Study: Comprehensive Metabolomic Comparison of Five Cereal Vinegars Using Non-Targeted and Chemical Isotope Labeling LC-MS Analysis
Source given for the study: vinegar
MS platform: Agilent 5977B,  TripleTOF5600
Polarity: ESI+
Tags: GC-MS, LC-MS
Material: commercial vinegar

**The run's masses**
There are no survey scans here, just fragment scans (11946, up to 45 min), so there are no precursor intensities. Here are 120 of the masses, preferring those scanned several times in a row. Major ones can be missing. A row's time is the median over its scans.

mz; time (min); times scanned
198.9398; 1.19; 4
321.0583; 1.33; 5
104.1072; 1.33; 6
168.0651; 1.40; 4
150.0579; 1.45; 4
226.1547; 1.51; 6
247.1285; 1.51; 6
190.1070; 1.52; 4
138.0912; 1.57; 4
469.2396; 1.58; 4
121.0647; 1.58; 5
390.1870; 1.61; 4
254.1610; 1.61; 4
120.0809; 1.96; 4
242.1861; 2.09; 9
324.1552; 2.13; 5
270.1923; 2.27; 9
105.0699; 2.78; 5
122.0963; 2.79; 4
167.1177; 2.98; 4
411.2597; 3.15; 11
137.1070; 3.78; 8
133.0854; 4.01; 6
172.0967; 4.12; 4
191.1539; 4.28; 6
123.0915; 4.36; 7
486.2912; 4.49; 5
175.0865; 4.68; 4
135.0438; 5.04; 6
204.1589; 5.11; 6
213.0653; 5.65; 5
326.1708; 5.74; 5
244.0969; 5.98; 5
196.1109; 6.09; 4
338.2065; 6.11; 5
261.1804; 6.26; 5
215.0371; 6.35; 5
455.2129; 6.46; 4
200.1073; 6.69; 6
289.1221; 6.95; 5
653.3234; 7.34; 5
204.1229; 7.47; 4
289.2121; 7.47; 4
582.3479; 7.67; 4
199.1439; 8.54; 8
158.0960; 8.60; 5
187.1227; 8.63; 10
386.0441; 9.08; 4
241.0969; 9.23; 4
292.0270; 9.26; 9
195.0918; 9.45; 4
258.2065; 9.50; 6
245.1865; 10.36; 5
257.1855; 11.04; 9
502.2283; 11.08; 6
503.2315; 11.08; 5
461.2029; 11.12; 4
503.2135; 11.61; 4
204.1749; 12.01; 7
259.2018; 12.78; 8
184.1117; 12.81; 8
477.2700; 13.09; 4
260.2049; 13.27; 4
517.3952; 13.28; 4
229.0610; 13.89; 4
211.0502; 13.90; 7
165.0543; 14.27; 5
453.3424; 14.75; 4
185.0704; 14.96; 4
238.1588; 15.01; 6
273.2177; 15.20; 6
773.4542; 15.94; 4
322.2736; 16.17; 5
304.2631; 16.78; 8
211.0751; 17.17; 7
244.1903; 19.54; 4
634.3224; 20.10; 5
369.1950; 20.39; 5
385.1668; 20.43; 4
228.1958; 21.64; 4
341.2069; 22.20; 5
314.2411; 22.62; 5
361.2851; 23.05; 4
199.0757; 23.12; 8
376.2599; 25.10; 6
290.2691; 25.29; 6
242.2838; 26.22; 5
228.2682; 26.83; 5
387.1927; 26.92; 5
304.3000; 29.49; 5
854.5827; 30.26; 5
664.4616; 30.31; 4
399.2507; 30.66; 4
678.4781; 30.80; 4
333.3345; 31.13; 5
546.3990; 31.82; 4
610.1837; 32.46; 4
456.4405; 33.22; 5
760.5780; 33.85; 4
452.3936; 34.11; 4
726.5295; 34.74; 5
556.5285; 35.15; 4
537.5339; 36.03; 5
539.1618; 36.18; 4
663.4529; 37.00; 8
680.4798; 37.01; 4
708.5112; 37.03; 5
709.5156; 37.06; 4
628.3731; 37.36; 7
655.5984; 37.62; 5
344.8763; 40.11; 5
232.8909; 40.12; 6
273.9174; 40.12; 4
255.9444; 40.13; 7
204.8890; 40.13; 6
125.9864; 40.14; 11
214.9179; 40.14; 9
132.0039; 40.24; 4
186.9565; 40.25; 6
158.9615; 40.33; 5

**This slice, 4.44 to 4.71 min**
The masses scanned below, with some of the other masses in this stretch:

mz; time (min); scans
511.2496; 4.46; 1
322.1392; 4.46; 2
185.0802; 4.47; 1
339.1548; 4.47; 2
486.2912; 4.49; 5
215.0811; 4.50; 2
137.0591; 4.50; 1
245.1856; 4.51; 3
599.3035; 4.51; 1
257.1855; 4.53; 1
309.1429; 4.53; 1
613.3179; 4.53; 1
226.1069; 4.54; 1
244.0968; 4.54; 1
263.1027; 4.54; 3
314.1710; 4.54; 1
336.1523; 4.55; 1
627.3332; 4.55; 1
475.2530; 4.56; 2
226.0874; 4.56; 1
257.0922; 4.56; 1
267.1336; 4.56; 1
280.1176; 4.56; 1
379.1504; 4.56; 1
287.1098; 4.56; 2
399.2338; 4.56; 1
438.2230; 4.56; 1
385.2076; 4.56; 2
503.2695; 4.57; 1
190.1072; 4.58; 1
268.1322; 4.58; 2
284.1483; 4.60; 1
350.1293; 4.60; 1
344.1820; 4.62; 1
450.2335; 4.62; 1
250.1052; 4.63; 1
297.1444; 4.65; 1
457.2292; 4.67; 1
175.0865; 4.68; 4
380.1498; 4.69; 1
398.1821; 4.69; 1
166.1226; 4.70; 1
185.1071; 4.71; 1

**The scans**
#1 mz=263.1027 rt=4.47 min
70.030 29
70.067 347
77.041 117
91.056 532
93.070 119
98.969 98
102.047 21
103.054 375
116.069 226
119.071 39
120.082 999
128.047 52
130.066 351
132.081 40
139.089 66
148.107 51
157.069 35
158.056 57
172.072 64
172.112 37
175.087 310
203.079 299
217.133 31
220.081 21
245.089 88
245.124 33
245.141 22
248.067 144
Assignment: Tentatively O=C(O)CC1NC(=O)C(Cc2ccccc2)NC1=O or a related isomer (C13H14N2O4, [M+H]+). Likely class: Carboxylic acids and derivatives. A better scan would help confirm this.
Assigned peaks:
- m/z 93.070 C7H9+
- m/z 103.054 C8H7+
- m/z 120.082 C8H10N+
- m/z 130.066 C9H8N+
- m/z 132.081 C9H10N+
- m/z 175.087 C10H11N2O+

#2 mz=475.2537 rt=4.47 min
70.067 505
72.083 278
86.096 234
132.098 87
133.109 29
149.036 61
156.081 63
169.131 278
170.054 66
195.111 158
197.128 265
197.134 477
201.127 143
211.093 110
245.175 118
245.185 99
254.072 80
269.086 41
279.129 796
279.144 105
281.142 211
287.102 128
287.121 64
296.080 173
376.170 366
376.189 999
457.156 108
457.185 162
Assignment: Ion formula probably C24H35N4O6+.
Structure candidates for C24H34N4O6 [M+H]+, most likely first:
- 0.08 CC(C)C(N)C(=O)N1CCCC1C(=O)N1CCCC1C(=O)NC(Cc1ccc(O)cc1)C(=O)O (in silico)
- 0.05 CC(C)C(N)C(=O)N1CCCC1C(=O)N1CC(O)CC1C(=O)NC(Cc1ccccc1)C(=O)O (in silico)
- 0.87 none of these
Assigned peaks:
- m/z 86.096 C5H12N+
- m/z 156.081 C11H10N+
- m/z 197.128 C10H17N2O2+
- m/z 197.134 C15H17+
- m/z 201.127 C14H17O+
- m/z 211.093 C6H15N2O6+
- m/z 245.175 C13H25O4+
- m/z 245.185 C12H25N2O3+
- m/z 279.129 C9H19N4O6+
- m/z 287.102 C15H15N2O4+
- m/z 376.189 C19H26N3O5+

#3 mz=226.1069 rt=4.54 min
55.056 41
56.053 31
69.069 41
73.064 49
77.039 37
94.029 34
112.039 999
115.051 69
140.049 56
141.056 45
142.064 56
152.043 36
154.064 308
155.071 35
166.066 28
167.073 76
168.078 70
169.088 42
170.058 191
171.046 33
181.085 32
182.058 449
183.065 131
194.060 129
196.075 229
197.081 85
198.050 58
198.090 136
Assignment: Likely formula C11H15NO4 ([M+H]+, ion C11H16NO4+).
Assigned peaks:
- m/z 73.064 C4H9O+
- m/z 112.039 C5H6NO2+
- m/z 141.056 C7H9O3+
- m/z 142.064 C10H8N+
- m/z 154.064 C8H10O3+•
- m/z 170.058 C8H10O4+•
- m/z 182.058 C9H10O4+•
- m/z 183.065 C9H11O4+
- m/z 198.090 C10H14O4+•

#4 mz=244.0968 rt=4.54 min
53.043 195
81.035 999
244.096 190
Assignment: Ion formula probably C14H14NO3+. Another ion of the same compound would help confirm this. Much of the strong signal is not assigned to this ion.

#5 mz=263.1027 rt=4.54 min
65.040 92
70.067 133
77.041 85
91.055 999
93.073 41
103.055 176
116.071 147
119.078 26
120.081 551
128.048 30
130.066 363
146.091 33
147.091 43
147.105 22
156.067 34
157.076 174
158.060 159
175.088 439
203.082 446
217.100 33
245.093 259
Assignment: Tentatively O=C(O)CC1NC(=O)C(Cc2ccccc2)NC1=O or a related isomer (C13H14N2O4, [M+H]+). Likely class: Carboxylic acids and derivatives.
Assigned peaks:
- m/z 91.055 C7H7+
- m/z 103.055 C8H7+
- m/z 116.071 C5H10NO2+
- m/z 120.081 C8H10N+
- m/z 130.066 C9H8N+
- m/z 147.091 C9H11N2+
- m/z 157.076 C10H9N2+
- m/z 158.060 C10H8NO+
- m/z 175.088 C10H11N2O+
- m/z 203.082 C11H11N2O2+
- m/z 245.093 C13H13N2O3+

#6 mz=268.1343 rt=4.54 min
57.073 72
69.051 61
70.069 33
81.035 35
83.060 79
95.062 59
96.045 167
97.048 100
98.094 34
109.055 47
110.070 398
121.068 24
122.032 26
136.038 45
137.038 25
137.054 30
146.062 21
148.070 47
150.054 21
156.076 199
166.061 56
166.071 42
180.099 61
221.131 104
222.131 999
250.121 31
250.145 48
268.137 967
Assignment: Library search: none. No formula scored well. Neutral losses: CH2O2 to 222.131.

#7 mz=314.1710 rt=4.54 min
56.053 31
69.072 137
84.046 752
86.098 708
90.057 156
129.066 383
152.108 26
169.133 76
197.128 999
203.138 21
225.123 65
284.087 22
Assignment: Ion formula probably C14H24N3O5+. Another ion of the same compound would help confirm this.

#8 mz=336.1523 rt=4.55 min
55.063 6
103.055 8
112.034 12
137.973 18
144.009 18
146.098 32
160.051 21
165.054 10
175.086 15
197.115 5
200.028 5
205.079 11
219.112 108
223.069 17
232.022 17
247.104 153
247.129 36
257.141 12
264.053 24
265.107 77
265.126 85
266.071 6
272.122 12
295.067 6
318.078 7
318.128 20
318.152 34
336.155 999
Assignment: Ion formula C14H23N3NaO5+; adduct and structure open. Another ion of the same compound would help confirm this.
Assigned peaks:
- m/z 103.055 C8H7+
- m/z 146.098 C10H12N+
- m/z 160.051 C8H6N3O+
- m/z 165.054 C9H9O3+
- m/z 175.086 C10H11N2O+
- m/z 205.079 C5H14N2NaO5+
- m/z 223.069 C8H12N2NaO4+
- m/z 247.104 C11H16N2NaO3+
- m/z 257.141 C13H21O5+
- m/z 272.122 C9H19N3NaO5+
- m/z 336.155 precursor

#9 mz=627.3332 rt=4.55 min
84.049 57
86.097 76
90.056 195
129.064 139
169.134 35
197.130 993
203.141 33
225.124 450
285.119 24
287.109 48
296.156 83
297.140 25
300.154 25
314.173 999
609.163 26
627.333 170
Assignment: Possibly a dimer of the ion at 314.173. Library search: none. No formula scored well. By mass alone: 90.056 C3H8NO2+, 86.097 C5H12N+.

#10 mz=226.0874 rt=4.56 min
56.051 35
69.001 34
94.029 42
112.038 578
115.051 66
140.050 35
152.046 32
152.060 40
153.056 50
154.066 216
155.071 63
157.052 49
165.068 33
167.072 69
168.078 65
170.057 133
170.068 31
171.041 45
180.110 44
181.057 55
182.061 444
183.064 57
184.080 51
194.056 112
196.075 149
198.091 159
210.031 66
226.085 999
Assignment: Likely formula C14H11NO2 ([M+H]+, ion C14H12NO2+).

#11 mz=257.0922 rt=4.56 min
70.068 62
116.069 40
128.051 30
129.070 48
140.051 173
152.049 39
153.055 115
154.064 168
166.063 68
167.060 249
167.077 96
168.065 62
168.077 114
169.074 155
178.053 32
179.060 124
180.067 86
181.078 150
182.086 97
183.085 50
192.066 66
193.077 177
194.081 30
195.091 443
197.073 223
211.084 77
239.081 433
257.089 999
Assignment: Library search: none. No formula scored well. Neutral losses: C2H4O2 to 197.073, CH2O2 + H2O to 193.077. By mass alone: 129.070 C10H9+, 128.051 C9H6N+.

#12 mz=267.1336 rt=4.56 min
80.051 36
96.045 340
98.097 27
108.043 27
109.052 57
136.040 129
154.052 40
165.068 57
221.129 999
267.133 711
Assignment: Likely formula C13H18N2O4 ([M+H]+, ion C13H19N2O4+). Likely class: Carboxylic acids and derivatives.
Structure candidates for C13H18N2O4 [M+H]+, most likely first:
- 0.18 4-methyl-2-[(2-pyridin-3-yloxyacetyl)amino]pentanoic acid, CC(C)CC(NC(=O)COc1cccnc1)C(=O)O
- 0.82 none of these
Assigned peaks:
- m/z 96.045 C5H6NO+
- m/z 136.040 C7H6NO2+
- m/z 221.129 C12H17N2O2+
- m/z 267.133 precursor

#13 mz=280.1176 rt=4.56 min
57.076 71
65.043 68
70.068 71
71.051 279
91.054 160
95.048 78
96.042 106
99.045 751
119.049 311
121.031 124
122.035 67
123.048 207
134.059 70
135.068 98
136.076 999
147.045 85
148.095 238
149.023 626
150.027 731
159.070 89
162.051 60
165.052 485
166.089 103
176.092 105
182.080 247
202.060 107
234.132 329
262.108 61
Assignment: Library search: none. No formula scored well. By mass alone: 99.045 C5H7O2+, 91.054 C7H7+.

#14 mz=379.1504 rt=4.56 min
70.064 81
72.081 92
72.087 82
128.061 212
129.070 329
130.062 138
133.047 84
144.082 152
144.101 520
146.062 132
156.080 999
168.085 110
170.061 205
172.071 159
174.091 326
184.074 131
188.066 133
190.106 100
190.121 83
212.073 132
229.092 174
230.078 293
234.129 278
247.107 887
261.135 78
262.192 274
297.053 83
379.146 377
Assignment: Ion formula probably C18H23N2O7+. A better scan would help confirm this.
Assigned peaks:
- m/z 70.064 C4H8N+
- m/z 72.081 C4H10N+
- m/z 128.061 C10H8+•
- m/z 129.070 C10H9+
- m/z 144.082 C10H10N+
- m/z 156.080 C11H10N+
- m/z 170.061 C11H8NO+
- m/z 174.091 C11H12NO+
- m/z 230.078 C10H14O6+•
- m/z 234.129 C17H16N+
- m/z 247.107 C13H15N2O3+
- m/z 379.146 precursor

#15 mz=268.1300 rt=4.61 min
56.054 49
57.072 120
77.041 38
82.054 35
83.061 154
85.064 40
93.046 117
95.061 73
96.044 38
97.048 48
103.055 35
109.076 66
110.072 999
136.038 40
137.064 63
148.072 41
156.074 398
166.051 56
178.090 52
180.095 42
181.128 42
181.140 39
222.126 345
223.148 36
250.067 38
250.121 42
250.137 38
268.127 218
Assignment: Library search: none. No formula scored well. Neutral losses: CH2O2 to 222.126. By mass alone: 95.061 C5H7N2+, 83.061 C4H7N2+.

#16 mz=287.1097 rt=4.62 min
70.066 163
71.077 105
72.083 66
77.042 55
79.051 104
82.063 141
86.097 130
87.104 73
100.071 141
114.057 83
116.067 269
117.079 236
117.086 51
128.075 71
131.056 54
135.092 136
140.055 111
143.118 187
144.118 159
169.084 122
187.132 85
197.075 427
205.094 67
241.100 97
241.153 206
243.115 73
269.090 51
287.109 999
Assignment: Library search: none. No formula scored well. By mass alone: 135.092 C8H11N2+, 86.097 C5H12N+, 70.066 C4H8N+.

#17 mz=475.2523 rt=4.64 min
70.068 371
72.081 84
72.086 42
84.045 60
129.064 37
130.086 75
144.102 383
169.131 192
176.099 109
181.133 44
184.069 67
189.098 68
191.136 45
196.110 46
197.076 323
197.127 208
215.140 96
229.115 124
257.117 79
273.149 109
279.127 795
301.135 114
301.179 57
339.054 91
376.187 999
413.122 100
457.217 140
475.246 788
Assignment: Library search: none. No formula scored well. By mass alone: 84.045 C4H6NO+, 72.081 C4H10N+.

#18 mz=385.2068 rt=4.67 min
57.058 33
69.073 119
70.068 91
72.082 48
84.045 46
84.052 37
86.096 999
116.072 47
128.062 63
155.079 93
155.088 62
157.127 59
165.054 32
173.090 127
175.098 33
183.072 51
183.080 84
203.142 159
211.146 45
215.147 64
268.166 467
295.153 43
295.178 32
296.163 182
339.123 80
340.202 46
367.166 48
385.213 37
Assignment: Ion formula probably C17H29N4O6+. Another ion of the same compound would help confirm this.
Assigned peaks:
- m/z 72.082 C4H10N+
- m/z 84.045 C4H6NO+
- m/z 86.096 C5H12N+
- m/z 203.142 C12H17N3+•
- m/z 268.166 C13H22N3O3+
- m/z 385.213 precursor

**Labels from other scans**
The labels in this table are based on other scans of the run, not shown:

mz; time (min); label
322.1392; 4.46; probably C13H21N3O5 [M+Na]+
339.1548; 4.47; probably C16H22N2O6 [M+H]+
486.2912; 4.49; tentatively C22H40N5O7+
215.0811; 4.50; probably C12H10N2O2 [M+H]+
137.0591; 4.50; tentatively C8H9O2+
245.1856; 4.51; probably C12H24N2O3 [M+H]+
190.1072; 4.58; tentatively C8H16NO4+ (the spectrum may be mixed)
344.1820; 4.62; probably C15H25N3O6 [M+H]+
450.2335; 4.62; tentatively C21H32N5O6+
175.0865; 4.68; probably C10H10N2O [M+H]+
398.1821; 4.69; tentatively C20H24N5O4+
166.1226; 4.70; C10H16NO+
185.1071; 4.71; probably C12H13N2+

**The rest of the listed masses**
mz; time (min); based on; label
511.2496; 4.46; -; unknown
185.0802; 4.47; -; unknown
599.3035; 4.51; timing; probably [2M+H]+ of the molecule that gives 322.1392 (C13H21N3O5)
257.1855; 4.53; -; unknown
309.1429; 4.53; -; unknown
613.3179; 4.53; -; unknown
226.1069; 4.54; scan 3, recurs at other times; probably C11H15NO4 [M+H]+ (perhaps background, or a peak's tail)
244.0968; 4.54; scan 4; tentatively C14H14NO3+ (the spectrum may be mixed)
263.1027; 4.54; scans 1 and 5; tentatively O=C(O)CC1NC(=O)C(Cc2ccccc2)NC1=O or an isomer, C13H14N2O4 [M+H]+
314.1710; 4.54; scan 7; tentatively C14H24N3O5+
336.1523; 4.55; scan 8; probably C14H23N3NaO5+
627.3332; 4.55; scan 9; unknown
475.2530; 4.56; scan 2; tentatively C24H35N4O6+
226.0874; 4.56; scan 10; probably C14H11NO2 [M+H]+
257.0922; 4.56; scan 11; unknown
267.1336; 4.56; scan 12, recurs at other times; probably C13H18N2O4 [M+H]+ (perhaps background, or a peak's tail)
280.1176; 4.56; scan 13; unknown
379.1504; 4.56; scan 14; tentatively C18H23N2O7+
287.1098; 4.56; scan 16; unknown
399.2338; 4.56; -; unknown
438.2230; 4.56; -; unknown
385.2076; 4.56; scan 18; tentatively C17H29N4O6+
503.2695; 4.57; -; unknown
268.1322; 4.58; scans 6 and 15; unknown
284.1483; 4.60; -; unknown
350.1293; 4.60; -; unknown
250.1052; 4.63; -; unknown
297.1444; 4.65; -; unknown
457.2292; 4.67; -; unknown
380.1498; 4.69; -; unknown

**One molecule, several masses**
- At 4.46 min, 2 masses probably come from one molecule, C13H21N3O5: 322.1392 [M+Na]+ and 599.3035 [2M+H]+.